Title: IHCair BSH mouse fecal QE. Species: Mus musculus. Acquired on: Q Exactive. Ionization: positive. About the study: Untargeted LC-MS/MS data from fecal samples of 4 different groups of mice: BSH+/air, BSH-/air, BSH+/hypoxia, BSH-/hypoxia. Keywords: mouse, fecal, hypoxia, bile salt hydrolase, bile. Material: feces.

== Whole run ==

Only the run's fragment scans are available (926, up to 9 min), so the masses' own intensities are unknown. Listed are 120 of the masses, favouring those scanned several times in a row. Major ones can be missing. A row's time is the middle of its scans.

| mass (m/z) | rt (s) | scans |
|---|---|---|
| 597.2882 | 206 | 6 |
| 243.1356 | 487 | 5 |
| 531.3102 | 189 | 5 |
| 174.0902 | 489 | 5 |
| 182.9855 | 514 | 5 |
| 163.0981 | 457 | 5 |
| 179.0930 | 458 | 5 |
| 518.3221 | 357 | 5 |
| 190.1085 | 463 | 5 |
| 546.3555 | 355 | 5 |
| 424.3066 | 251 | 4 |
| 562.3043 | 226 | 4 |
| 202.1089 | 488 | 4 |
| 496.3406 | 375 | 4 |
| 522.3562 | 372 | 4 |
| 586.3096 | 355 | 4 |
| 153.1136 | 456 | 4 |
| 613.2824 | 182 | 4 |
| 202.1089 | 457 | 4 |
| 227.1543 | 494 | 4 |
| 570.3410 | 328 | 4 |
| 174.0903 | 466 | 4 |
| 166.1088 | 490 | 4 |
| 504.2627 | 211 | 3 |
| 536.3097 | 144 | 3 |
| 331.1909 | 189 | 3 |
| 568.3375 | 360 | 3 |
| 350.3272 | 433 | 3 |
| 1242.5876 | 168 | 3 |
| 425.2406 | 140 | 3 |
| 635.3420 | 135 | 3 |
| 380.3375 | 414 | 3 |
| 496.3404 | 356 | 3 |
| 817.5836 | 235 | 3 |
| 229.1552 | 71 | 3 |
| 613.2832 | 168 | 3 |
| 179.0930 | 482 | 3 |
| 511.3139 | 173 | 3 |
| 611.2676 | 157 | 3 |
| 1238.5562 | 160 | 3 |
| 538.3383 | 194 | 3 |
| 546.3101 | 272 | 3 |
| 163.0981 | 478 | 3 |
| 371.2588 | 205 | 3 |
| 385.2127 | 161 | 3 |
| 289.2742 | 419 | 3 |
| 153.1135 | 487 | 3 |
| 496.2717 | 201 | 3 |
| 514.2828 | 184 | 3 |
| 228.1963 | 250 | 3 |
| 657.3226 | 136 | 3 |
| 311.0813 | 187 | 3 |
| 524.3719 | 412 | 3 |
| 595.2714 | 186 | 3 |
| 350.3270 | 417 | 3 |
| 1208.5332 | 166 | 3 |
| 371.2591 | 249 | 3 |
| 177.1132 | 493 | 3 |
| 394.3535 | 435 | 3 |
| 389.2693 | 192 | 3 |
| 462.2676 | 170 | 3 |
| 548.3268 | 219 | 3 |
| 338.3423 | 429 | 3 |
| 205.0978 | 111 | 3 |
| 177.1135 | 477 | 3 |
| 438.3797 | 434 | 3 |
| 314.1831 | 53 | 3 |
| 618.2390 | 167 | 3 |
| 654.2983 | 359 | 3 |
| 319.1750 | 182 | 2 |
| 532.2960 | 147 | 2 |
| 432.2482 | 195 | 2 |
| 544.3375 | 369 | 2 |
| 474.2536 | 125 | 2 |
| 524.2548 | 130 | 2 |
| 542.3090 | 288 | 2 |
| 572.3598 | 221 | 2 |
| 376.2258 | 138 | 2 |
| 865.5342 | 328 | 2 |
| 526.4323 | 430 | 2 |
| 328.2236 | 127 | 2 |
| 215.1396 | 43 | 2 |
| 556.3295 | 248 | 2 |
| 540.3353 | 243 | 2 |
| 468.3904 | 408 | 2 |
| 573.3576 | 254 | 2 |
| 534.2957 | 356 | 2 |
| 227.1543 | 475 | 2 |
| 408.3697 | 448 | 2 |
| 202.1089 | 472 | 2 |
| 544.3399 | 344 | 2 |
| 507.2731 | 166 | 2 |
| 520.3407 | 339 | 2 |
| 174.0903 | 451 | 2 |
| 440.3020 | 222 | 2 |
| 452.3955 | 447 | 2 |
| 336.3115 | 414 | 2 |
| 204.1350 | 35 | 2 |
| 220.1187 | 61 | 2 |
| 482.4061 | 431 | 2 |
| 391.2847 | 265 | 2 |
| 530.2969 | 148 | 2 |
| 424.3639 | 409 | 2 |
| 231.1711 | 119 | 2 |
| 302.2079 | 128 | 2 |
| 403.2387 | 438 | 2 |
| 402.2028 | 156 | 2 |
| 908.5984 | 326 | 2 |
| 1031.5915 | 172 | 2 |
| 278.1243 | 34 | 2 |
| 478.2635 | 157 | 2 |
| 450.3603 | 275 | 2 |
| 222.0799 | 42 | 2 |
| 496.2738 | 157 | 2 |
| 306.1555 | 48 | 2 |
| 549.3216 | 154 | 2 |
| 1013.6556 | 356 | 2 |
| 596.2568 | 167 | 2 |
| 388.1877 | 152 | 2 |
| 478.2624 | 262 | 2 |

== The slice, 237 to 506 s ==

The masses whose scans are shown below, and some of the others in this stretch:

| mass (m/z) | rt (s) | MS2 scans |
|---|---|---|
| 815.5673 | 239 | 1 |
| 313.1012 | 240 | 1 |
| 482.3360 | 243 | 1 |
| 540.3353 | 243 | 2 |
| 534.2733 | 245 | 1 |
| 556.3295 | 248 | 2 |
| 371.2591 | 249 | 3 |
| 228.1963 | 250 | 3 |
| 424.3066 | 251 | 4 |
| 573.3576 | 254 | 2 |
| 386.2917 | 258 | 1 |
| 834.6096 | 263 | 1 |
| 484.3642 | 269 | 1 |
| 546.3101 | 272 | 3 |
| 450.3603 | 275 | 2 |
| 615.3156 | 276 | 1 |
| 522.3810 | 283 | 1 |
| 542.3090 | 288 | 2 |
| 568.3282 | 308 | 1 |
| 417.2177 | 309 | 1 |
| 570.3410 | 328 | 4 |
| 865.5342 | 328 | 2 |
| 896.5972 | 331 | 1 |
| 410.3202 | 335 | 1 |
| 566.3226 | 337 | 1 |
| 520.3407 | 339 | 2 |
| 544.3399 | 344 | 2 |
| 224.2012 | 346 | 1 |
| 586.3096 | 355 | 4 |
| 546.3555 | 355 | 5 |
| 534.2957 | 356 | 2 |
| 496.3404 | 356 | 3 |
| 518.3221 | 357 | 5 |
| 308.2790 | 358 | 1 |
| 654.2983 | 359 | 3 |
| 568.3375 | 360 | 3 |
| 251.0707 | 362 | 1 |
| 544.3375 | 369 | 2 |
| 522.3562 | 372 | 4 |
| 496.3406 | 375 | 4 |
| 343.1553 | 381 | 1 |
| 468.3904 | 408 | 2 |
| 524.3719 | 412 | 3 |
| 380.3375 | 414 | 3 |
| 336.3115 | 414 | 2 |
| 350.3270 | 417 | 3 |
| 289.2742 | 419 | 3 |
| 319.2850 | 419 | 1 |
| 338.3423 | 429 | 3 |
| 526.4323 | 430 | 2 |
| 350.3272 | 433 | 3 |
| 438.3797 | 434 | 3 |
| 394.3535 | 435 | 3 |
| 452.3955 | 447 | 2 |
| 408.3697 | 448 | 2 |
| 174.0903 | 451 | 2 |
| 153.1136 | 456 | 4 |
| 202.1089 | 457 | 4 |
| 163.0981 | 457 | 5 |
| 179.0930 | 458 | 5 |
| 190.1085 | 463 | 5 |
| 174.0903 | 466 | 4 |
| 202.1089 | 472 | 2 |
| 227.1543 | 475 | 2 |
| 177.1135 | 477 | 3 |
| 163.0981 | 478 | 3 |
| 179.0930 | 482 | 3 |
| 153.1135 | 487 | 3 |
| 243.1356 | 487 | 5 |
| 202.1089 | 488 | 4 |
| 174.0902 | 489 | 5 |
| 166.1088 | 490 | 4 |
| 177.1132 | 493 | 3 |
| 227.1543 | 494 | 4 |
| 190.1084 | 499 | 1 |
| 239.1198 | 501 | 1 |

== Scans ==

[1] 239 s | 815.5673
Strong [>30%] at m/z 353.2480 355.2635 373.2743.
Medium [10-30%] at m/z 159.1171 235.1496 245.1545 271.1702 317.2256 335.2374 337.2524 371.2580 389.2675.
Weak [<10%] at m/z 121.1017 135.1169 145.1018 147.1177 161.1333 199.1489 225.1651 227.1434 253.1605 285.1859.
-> Small ions: 161.1333 C12H17+, 159.1171 C12H15+, 147.1177 C11H15+, 145.1018 C11H13+, 121.1017 C9H13+.

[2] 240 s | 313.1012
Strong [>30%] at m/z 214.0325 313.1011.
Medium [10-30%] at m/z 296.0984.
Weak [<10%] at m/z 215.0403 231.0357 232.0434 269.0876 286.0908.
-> Best ion formula, uncertain: C17H17N2O2S+.
Fragment ions: 214.0325 = C12H8NOS+ (C5H9NO lost) | 286.0908 = C16H16NO2S+ (HCN lost) | 296.0984 = C17H16N2OS+• | 313.1011 = C17H17N2O2S+ (precursor)

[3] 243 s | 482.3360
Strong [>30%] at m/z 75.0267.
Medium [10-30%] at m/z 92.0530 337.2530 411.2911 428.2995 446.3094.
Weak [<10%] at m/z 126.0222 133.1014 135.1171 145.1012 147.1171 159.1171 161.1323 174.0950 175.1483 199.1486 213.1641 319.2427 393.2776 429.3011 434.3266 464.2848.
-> Small ions: 161.1323 C12H17+, 159.1171 C12H15+.

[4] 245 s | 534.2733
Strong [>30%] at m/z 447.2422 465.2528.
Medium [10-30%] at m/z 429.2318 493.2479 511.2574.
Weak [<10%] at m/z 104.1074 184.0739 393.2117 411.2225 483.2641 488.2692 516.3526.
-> Tentative formulas, best first: C25H44NO9S+, score 0.48.

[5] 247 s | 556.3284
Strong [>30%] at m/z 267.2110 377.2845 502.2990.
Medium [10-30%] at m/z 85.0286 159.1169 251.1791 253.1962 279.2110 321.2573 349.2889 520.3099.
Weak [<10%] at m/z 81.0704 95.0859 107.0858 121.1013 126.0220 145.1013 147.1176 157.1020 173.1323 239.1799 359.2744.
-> C29H50NO7S+; most likely C29H49NO7S as [M+H]+. No structure assigned. Likely class: Steroids and steroid derivatives.
Fragment ions: 81.0704 = C6H9+ | 85.0286 = C4H5O2+ | 95.0859 = C7H11+ | 107.0858 = C8H11+ | 121.1013 = C9H13+ | 126.0220 = C2H8NO3S+ | 145.1013 = C11H13+ | 147.1176 = C11H15+ | 157.1020 = C12H13+ | 159.1169 = C12H15+ | 173.1323 = C13H17+ | 239.1799 = C18H23+ | 251.1791 = C19H23+ | 253.1962 = C19H25+ | 267.2110 = C20H27+ | 279.2110 = C21H27+ | 349.2889 = C26H37+ | 359.2744 = C27H35+ | 377.2845 = C27H37O+ | 502.2990 = C29H44NO4S+ (3 H2O lost) | 520.3099 = C29H46NO5S+ (2 H2O lost)

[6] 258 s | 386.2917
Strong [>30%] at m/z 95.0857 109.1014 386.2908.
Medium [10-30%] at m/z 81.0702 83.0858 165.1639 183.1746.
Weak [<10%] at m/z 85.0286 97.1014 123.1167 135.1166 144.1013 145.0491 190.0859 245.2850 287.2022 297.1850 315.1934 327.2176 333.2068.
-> C21H40NO5+; most likely C21H39NO5 as [M+H]+. No structure assigned.
Fragment ions: 81.0702 = C6H9+ | 83.0858 = C6H11+ | 85.0286 = C4H5O2+ | 95.0857 = C7H11+ | 97.1014 = C7H13+ | 109.1014 = C8H13+ | 123.1167 = C9H15+ | 135.1166 = C10H15+ | 144.1013 = C7H14NO2+ | 145.0491 = C6H9O4+ | 165.1639 = C12H21+ | 183.1746 = C12H23O+ | 190.0859 = C11H12NO2+ | 287.2022 = C19H27O2+ | 327.2176 = C18H31O5+ (C3H9N lost) | 386.2908 = C21H40NO5+ (precursor)

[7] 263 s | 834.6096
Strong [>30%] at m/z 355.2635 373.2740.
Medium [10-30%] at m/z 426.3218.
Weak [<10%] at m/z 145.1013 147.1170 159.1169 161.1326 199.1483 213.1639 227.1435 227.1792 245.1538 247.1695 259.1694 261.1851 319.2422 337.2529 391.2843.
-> Best ion formula, uncertain: C48H84NO10+.
Fragment ions: 213.1639 = C16H21+ | 245.1538 = C16H21O2+ | 247.1695 = C16H23O2+ | 319.2422 = C24H31+ | 337.2529 = C24H33O+ | 355.2635 = C24H35O2+ | 373.2740 = C24H37O3+ | 391.2843 = C24H39O4+ | 426.3218 = C24H44NO5+

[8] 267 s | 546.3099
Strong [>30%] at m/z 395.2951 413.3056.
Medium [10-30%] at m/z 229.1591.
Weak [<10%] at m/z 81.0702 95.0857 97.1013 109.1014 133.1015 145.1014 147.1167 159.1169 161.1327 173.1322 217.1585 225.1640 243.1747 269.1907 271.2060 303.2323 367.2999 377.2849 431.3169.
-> Best ion formula, uncertain: C27H48NO8S+.

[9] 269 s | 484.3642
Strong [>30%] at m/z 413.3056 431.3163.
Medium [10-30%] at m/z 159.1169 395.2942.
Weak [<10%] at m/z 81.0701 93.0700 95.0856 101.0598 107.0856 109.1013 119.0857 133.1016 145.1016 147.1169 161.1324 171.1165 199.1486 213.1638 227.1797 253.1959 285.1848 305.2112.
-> C27H50NO6+; most likely C27H46O6 as [M+NH4]+. No structure assigned.
Possible structures for C27H46O6 [M+NH4]+ (probability): 9% CC(CCC(O)C(C)C(=O)O)C1CCC2C3C(O)CC4CC(O)CCC4(C)C3CC(O)C12C | 8% CC(CCCC(CO)C(=O)O)C1CCC2C3C(O)CC4CC(O)CCC4(C)C3CC(O)C12C | 3% CC(CCCC(C)C1CCC2C3C(O)CC4CC(O)CC(O)C4(C)C3CC(O)C12C)C(=O)O | 80% something else
Fragment ions: 95.0856 = C7H11+ | 133.1016 = C10H13+ | 145.1016 = C11H13+ | 147.1169 = C11H15+ | 159.1169 = C12H15+ | 161.1324 = C12H17+ | 213.1638 = C16H21+ | 227.1797 = C17H23+ | 395.2942 = C27H39O2+ | 413.3056 = C27H41O3+ | 431.3163 = C27H43O4+ (2 H2O + NH3 lost)

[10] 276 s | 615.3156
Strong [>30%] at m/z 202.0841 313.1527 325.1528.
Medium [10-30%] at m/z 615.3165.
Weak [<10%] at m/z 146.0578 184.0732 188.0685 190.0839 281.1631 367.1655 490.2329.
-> [M+Na]+ of C33H44N4O6, probably Urobilinogen, CCC1=C(C)C(Cc2[nH]c(Cc3[nH]c(CC4NC(=O)C(C)=C4CC)c(C)c3CCC(=O)O)c(CCC(=O)O)c2C)NC1=O.
Possible structures for C33H44N4O6 [M+Na]+ (probability): 74% Urobilinogen, CCC1=C(C)C(Cc2[nH]c(Cc3[nH]c(CC4NC(=O)C(C)=C4CC)c(C)c3CCC(=O)O)c(CCC(=O)O)c2C)NC1=O | 8% CCC1=C(C)C(Cc2[nH]c(Cc3[nH]c(CC4NC(=O)C(CC)=C4C)c(C)c3CCC(=O)O)c(CCC(=O)O)c2C)NC1=O | 18% something else
Fragment ions: 146.0578 = C7H9NNaO+ | 202.0841 = C10H13NNaO2+ | 281.1631 = C16H22N2NaO+ | 615.3165 = C33H44N4NaO6+ (precursor)

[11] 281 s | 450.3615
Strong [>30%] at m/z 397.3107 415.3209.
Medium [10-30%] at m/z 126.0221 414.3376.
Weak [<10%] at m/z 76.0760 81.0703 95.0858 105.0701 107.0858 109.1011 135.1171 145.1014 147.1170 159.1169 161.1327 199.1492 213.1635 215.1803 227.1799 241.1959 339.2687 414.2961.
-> C27H48NO4+; most likely C27H44O4 as [M+NH4]+. No structure assigned. Likely class: Steroids and steroid derivatives.
Possible structures for C27H44O4 [M+NH4]+ (probability): 17% 3beta,7alpha-Dihydroxy-5-cholestenoate, CC(CCCC(C)C1CCC2C3C(O)C=C4CC(O)CCC4(C)C3CCC12C)C(=O)O | 3% CC(CCCC(C)C1CCC2C3=CCC4CC(O)CCC4(C)C3CC(O)C21C)C(=O)O (in silico) | 80% something else
Fragment ions: 81.0703 = C6H9+ | 95.0858 = C7H11+ | 105.0701 = C8H9+ | 107.0858 = C8H11+ | 109.1011 = C8H13+ | 135.1171 = C10H15+ | 145.1014 = C11H13+ | 147.1170 = C11H15+ | 159.1169 = C12H15+ | 161.1327 = C12H17+ | 199.1492 = C15H19+ | 213.1635 = C16H21+ | 215.1803 = C16H23+ | 227.1799 = C17H23+ | 241.1959 = C18H25+ | 339.2687 = C24H35O+ | 397.3107 = C27H41O2+ (2 H2O + NH3 lost) | 414.3376 = C27H44NO2+ (2 H2O lost) | 415.3209 = C27H43O3+ (H2O + NH3 lost)

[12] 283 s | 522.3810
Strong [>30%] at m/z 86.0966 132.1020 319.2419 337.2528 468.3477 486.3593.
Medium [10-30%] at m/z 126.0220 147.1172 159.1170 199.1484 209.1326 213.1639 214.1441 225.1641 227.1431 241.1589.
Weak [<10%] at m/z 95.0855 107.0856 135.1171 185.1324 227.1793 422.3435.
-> [M+H]+ of C30H51NO6; probably Leucocholic acid, CC(C)CC(NC(=O)CCC(C)C1CCC2C3C(O)CC4CC(O)CCC4(C)C3CC(O)C12C)C(=O)O or a near isomer.
Fragment ions: 86.0966 = C5H12N+ | 95.0855 = C7H11+ | 107.0856 = C8H11+ | 132.1020 = C6H14NO2+ | 135.1171 = C10H15+ | 147.1172 = C11H15+ | 159.1170 = C12H15+ | 185.1324 = C14H17+ | 199.1484 = C15H19+ | 209.1326 = C16H17+ | 213.1639 = C16H21+ | 214.1441 = C11H20NO3+ | 225.1641 = C17H21+ | 227.1431 = C16H19O+ | 227.1793 = C17H23+ | 241.1589 = C17H21O+ | 422.3435 = C29H44NO+ | 468.3477 = C30H46NO3+ (3 H2O lost) | 486.3593 = C30H48NO4+ (2 H2O lost)

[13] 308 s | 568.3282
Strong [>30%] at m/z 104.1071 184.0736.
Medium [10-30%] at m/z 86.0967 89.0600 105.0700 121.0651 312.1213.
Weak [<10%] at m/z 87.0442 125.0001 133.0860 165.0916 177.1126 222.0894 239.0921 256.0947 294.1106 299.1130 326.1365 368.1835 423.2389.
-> Tentatively the lipid PC 18:1;O2 (C26H50NO10P, [M+H]+).
Fragment ions: 86.0967 = C5H12N+ | 89.0600 = C4H9O2+ | 104.1071 = C5H14NO+ | 105.0700 = C8H9+ | 121.0651 = C8H9O+ | 125.0001 = C2H6O4P+ | 133.0860 = C6H13O3+ | 184.0736 = C5H15NO4P+ | 222.0894 = C8H17NO4P+ | 256.0947 = C8H19NO6P+ | 299.1130 = C14H19O7+ | 312.1213 = C11H23NO7P+ | 368.1835 = C15H31NO7P+ | 423.2389 = C23H35O7+

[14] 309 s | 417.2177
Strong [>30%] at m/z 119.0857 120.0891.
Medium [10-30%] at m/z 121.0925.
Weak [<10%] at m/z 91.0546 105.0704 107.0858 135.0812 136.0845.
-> Tentative formulas, best first: C26H29N2O3+, score 0.74. Top candidate: [M+H]+ of C26H28N2O3. Assuming C26H29N2O3+: assigned ions: 135.0812 C9H11O+, 119.0857 C9H11+.

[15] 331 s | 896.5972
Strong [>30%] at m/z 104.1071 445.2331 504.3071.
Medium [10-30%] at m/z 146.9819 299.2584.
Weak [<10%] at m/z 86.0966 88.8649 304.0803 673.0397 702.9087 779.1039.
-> Small ions: 104.1071 C5H14NO+, 86.0966 C5H12N+.

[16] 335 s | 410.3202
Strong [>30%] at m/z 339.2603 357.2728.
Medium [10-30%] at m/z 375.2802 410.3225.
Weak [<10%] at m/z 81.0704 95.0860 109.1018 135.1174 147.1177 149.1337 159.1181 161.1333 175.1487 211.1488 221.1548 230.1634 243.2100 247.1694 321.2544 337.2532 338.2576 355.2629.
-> Best ion formula, uncertain: C24H42NO4+. The selected precursor is its M+2 isotope peak.

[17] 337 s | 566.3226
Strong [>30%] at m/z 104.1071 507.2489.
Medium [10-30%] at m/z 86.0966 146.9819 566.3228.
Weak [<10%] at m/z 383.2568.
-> Tentatively the lipid LPC 20:4 (C28H50NO7P, [M+Na]+).
Fragment ions: 86.0966 = C5H12N+ | 104.1071 = C5H14NO+ | 146.9819 = C2H5NaO4P+ | 507.2489 = C25H41NaO7P+ (C3H9N lost) | 566.3228 = C28H50NNaO7P+ (precursor)

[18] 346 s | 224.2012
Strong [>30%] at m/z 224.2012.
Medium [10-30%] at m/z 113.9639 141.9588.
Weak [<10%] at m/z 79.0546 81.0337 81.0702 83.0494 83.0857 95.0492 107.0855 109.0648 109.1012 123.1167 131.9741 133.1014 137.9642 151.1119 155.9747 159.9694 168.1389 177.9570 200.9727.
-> The ion is C14H26NO+.

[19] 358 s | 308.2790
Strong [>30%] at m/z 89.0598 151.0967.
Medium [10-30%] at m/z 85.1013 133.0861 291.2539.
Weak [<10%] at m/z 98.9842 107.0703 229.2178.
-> Tentatively 2-[2-(2-decoxyethoxy)ethoxy]ethanol, CCCCCCCCCCOCCOCCOCCO or a related isomer (C16H34O4, [M+NH4]+).
Fragment ions: 85.1013 = C6H13+ | 107.0703 = C4H11O3+ | 151.0967 = C6H15O4+ (C10H23N lost) | 291.2539 = C16H35O4+ (NH3 lost)

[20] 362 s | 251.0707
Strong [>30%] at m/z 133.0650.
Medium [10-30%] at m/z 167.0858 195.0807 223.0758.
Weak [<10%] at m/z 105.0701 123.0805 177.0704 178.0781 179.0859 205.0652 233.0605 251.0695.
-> The ion is C16H11O3+.

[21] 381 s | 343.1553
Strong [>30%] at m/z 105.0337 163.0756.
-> [M+H]+ of C20H22O5; best candidate, uncertain: Di(propylene glycol) dibenzoate, CC(COCC(C)OC(=O)c1ccccc1)OC(=O)c1ccccc1.
Possible structures for C20H22O5 [M+H]+ (probability): 52% Di(propylene glycol) dibenzoate, CC(COCC(C)OC(=O)c1ccccc1)OC(=O)c1ccccc1 | 22% 2-(2-benzoyloxypropoxy)propyl benzoate, CC(COC(=O)c1ccccc1)OCC(C)OC(=O)c1ccccc1 | 12% 3-(3-benzoyloxypropoxy)propyl benzoate, O=C(OCCCOCCCOC(=O)c1ccccc1)c1ccccc1 | 6% 2-(1-benzoyloxypropan-2-yloxy)propyl benzoate, CC(COC(=O)c1ccccc1)OC(C)COC(=O)c1ccccc1 | 8% something else
Fragment ions: 105.0337 = C7H5O+ | 163.0756 = C10H11O2+ (C10H12O3 lost)

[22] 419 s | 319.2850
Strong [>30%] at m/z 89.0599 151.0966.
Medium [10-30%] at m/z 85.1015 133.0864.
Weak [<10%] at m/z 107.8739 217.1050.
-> [M+H]+ of C18H38O4; probably Triethylene Glycol Monododecyl Ether, CCCCCCCCCCCCOCCOCCOCCO or a near isomer.
Fragment ions: 85.1015 = C6H13+ | 151.0966 = C6H15O4+ (C12H24 lost)

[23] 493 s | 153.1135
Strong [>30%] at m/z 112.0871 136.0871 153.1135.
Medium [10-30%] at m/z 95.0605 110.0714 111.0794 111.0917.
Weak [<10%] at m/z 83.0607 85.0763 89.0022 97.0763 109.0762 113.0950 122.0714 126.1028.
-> The ion is C7H13N4+.
Fragment ions: 85.0763 = C4H9N2+ (C3H4N2 lost) | 95.0605 = C5H7N2+ (C2H6N2 lost) | 97.0763 = C5H9N2+ (C2H4N2 lost) | 109.0762 = C6H9N2+ (CH4N2 lost) | 110.0714 = C5H8N3+ (C2H5N lost) | 111.0917 = C6H11N2+ (CH2N2 lost) | 112.0871 = C5H10N3+ (C2H3N lost) | 126.1028 = C6H12N3+ (HCN lost) | 136.0871 = C7H10N3+ (NH3 lost) | 153.1135 = C7H13N4+ (precursor)

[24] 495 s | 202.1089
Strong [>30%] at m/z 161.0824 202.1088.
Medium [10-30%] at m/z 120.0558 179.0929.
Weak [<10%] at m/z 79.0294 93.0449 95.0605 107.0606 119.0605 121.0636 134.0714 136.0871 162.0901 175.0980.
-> The ion is C10H12N5+.
Fragment ions: 79.0294 = C4H3N2+ (C6H9N3 lost) | 93.0449 = C5H5N2+ (C5H7N3 lost) | 120.0558 = C6H6N3+ (C4H6N2 lost) | 134.0714 = C7H8N3+ (C3H4N2 lost) | 161.0824 = C8H9N4+ (C2H3N lost) | 175.0980 = C9H11N4+ (HCN lost) | 202.1088 = C10H12N5+ (precursor)

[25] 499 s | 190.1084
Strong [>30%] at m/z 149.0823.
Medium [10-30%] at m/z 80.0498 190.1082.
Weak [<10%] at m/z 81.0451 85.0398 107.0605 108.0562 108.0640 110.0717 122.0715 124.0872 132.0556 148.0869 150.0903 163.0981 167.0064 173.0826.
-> The ion is C9H12N5+.
Fragment ions: 80.0498 = C5H6N+ (C4H6N4 lost) | 107.0605 = C6H7N2+ (C3H5N3 lost) | 108.0562 = C5H6N3+ (C4H6N2 lost) | 122.0715 = C6H8N3+ (C3H4N2 lost) | 124.0872 = C6H10N3+ (C3H2N2 lost) | 148.0869 = C8H10N3+ (CH2N2 lost) | 149.0823 = C7H9N4+ (C2H3N lost) | 163.0981 = C8H11N4+ (HCN lost) | 173.0826 = C9H9N4+ (NH3 lost) | 190.1082 = C9H12N5+ (precursor)

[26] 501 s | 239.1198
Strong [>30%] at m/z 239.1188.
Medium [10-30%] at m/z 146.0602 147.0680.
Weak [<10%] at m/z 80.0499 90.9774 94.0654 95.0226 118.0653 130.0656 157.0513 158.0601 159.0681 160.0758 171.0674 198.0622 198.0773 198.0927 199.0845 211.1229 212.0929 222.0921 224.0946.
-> The ion is C15H15N2O+.
Fragment ions: 80.0499 = C5H6N+ (C10H9NO lost) | 94.0654 = C6H8N+ (C9H7NO lost) | 118.0653 = C8H8N+ (C7H7NO lost) | 130.0656 = C9H8N+ (C6H7NO lost) | 146.0602 = C9H8NO+ (C6H7N lost) | 147.0680 = C9H9NO+• | 158.0601 = C10H8NO+ (C5H7N lost) | 160.0758 = C10H10NO+ (C5H5N lost) | 198.0927 = C13H12NO+ (C2H3N lost) | 211.1229 = C14H15N2+ (CO lost) | 222.0921 = C15H12NO+ (NH3 lost) | 224.0946 = C14H12N2O+• | 239.1188 = C15H15N2O+ (precursor)

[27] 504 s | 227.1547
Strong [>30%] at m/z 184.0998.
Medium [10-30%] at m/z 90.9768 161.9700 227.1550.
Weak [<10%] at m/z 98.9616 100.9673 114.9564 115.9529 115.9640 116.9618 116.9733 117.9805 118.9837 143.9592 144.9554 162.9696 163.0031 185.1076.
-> Best structure, with high confidence: N-Isopropyl-N-phenyl-p-phenylenediamine, CC(C)Nc1ccc(Nc2ccccc2)cc1 (C15H18N2, [M+H]+). Likely class: Organonitrogen compounds.
Possible structures for C15H18N2 [M+H]+ (probability): 95% N-Isopropyl-N-phenyl-p-phenylenediamine, CC(C)Nc1ccc(Nc2ccccc2)cc1 | 5% something else
Fragment ions: 184.0998 = C12H12N2+• | 185.1076 = C12H13N2+ (C3H6 lost) | 227.1550 = C15H19N2+ (precursor)

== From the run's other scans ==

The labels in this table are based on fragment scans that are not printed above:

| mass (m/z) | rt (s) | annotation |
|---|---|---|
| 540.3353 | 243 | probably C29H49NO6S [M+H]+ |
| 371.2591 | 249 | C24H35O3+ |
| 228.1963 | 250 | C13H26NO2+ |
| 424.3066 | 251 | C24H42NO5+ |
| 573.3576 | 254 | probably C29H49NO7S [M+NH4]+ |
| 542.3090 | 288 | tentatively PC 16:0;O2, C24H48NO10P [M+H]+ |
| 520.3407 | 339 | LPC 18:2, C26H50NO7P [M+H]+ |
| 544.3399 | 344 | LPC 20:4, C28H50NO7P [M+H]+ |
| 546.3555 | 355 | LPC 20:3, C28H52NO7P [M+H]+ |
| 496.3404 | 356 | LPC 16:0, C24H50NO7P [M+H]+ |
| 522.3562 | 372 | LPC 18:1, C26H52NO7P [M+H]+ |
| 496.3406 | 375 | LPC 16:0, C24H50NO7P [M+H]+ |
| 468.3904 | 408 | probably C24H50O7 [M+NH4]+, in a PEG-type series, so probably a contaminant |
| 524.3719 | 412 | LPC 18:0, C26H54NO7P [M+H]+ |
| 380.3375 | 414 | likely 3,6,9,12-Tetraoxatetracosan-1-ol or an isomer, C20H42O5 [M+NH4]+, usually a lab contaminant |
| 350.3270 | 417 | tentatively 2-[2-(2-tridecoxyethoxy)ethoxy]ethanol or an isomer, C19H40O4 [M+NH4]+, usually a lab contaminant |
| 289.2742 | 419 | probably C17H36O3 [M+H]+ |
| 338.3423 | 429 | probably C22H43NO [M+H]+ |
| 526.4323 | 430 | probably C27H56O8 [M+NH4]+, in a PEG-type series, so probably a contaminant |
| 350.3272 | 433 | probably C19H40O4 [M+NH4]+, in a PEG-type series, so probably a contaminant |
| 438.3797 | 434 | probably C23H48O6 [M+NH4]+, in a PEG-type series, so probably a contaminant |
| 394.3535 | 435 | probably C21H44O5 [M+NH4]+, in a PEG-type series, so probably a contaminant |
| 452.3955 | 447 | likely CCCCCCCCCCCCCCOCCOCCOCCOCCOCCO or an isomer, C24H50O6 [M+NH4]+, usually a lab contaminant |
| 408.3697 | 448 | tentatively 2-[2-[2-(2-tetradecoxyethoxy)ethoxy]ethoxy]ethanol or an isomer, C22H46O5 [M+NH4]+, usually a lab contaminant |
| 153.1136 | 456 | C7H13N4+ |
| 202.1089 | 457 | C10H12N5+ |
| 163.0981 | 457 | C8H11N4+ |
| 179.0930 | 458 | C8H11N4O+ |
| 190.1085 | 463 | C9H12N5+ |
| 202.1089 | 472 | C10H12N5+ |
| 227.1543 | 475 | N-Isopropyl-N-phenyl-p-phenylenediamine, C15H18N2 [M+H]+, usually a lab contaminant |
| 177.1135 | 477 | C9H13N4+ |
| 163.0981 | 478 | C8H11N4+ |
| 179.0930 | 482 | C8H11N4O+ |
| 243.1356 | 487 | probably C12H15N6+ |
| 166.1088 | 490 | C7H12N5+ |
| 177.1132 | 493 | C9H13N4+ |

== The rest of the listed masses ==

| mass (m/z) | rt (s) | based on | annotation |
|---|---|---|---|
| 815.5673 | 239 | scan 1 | unknown |
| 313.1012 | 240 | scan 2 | tentatively C17H17N2O2S+ |
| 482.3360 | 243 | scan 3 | unknown |
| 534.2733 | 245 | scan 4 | unknown |
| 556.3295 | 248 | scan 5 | probably C29H49NO7S [M+H]+ |
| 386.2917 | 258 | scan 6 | probably C21H39NO5 [M+H]+ |
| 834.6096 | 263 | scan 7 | tentatively C48H84NO10+ |
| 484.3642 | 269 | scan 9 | probably C27H46O6 [M+NH4]+ |
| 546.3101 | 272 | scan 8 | tentatively C27H48NO8S+ |
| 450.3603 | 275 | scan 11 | probably C27H44O4 [M+NH4]+ |
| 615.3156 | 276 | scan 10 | likely Urobilinogen, C33H44N4O6 [M+Na]+ |
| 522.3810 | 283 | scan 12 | likely Leucocholic acid or an isomer, C30H51NO6 [M+H]+ |
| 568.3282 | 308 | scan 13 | tentatively PC 18:1;O2, C26H50NO10P [M+H]+ |
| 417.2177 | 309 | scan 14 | unknown |
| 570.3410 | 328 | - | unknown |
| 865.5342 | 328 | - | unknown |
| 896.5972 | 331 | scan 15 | unknown |
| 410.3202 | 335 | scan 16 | perhaps an isotope peak of C24H42NO4+ |
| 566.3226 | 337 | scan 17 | tentatively LPC 20:4, C28H50NO7P [M+Na]+ |
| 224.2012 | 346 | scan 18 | probably C14H26NO+ |
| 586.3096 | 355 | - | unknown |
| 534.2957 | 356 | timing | probably [M+K]+ of the molecule that gives 496.3404 (LPC 16:0) |
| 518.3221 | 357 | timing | probably [M+Na]+ of the molecule that gives 496.3404 (LPC 16:0) |
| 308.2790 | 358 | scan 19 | tentatively 2-[2-(2-decoxyethoxy)ethoxy]ethanol or an isomer, C16H34O4 [M+NH4]+, usually a lab contaminant |
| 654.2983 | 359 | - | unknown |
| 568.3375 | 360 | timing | probably [M+Na]+ of the molecule that gives 546.3555 (LPC 20:3) |
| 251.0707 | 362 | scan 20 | probably C16H11O3+ |
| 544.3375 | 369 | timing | probably [M+Na]+ of the molecule that gives 522.3562 (LPC 18:1) |
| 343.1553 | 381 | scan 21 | tentatively Di(propylene glycol) dibenzoate, C20H22O5 [M+H]+, usually a lab contaminant |
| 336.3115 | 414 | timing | probably [M+NH4]+ of the molecule that gives 319.2850 (likely Triethylene Glycol Monododecyl Ether or an isomer), usually a lab contaminant |
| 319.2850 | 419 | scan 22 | likely Triethylene Glycol Monododecyl Ether or an isomer, C18H38O4 [M+H]+, usually a lab contaminant |
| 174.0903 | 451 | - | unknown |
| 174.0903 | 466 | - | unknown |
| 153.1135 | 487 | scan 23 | C7H13N4+ |
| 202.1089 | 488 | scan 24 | C10H12N5+ |
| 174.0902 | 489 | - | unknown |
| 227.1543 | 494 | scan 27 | N-Isopropyl-N-phenyl-p-phenylenediamine, C15H18N2 [M+H]+, usually a lab contaminant |
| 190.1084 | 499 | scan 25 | C9H12N5+ |
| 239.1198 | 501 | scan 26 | C15H15N2O+ |

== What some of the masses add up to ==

- At 355 s, 2 masses probably come from one molecule, LPC 20:3 (C28H52NO7P): 546.3555 [M+H]+ and 568.3375 [M+Na]+.
- At 356 s, 3 masses probably come from one molecule, LPC 16:0 (C24H50NO7P): 496.3404 [M+H]+, 518.3221 [M+Na]+ and 534.2957 [M+K]+.
- At 372 s, 2 masses probably come from one molecule, LPC 18:1 (C26H52NO7P): 522.3562 [M+H]+ and 544.3375 [M+Na]+.
- At 419 s, 2 masses probably come from one molecule, likely Triethylene Glycol Monododecyl Ether or an isomer (C18H38O4), usually a lab contaminant: 319.2850 [M+H]+ and 336.3115 [M+NH4]+.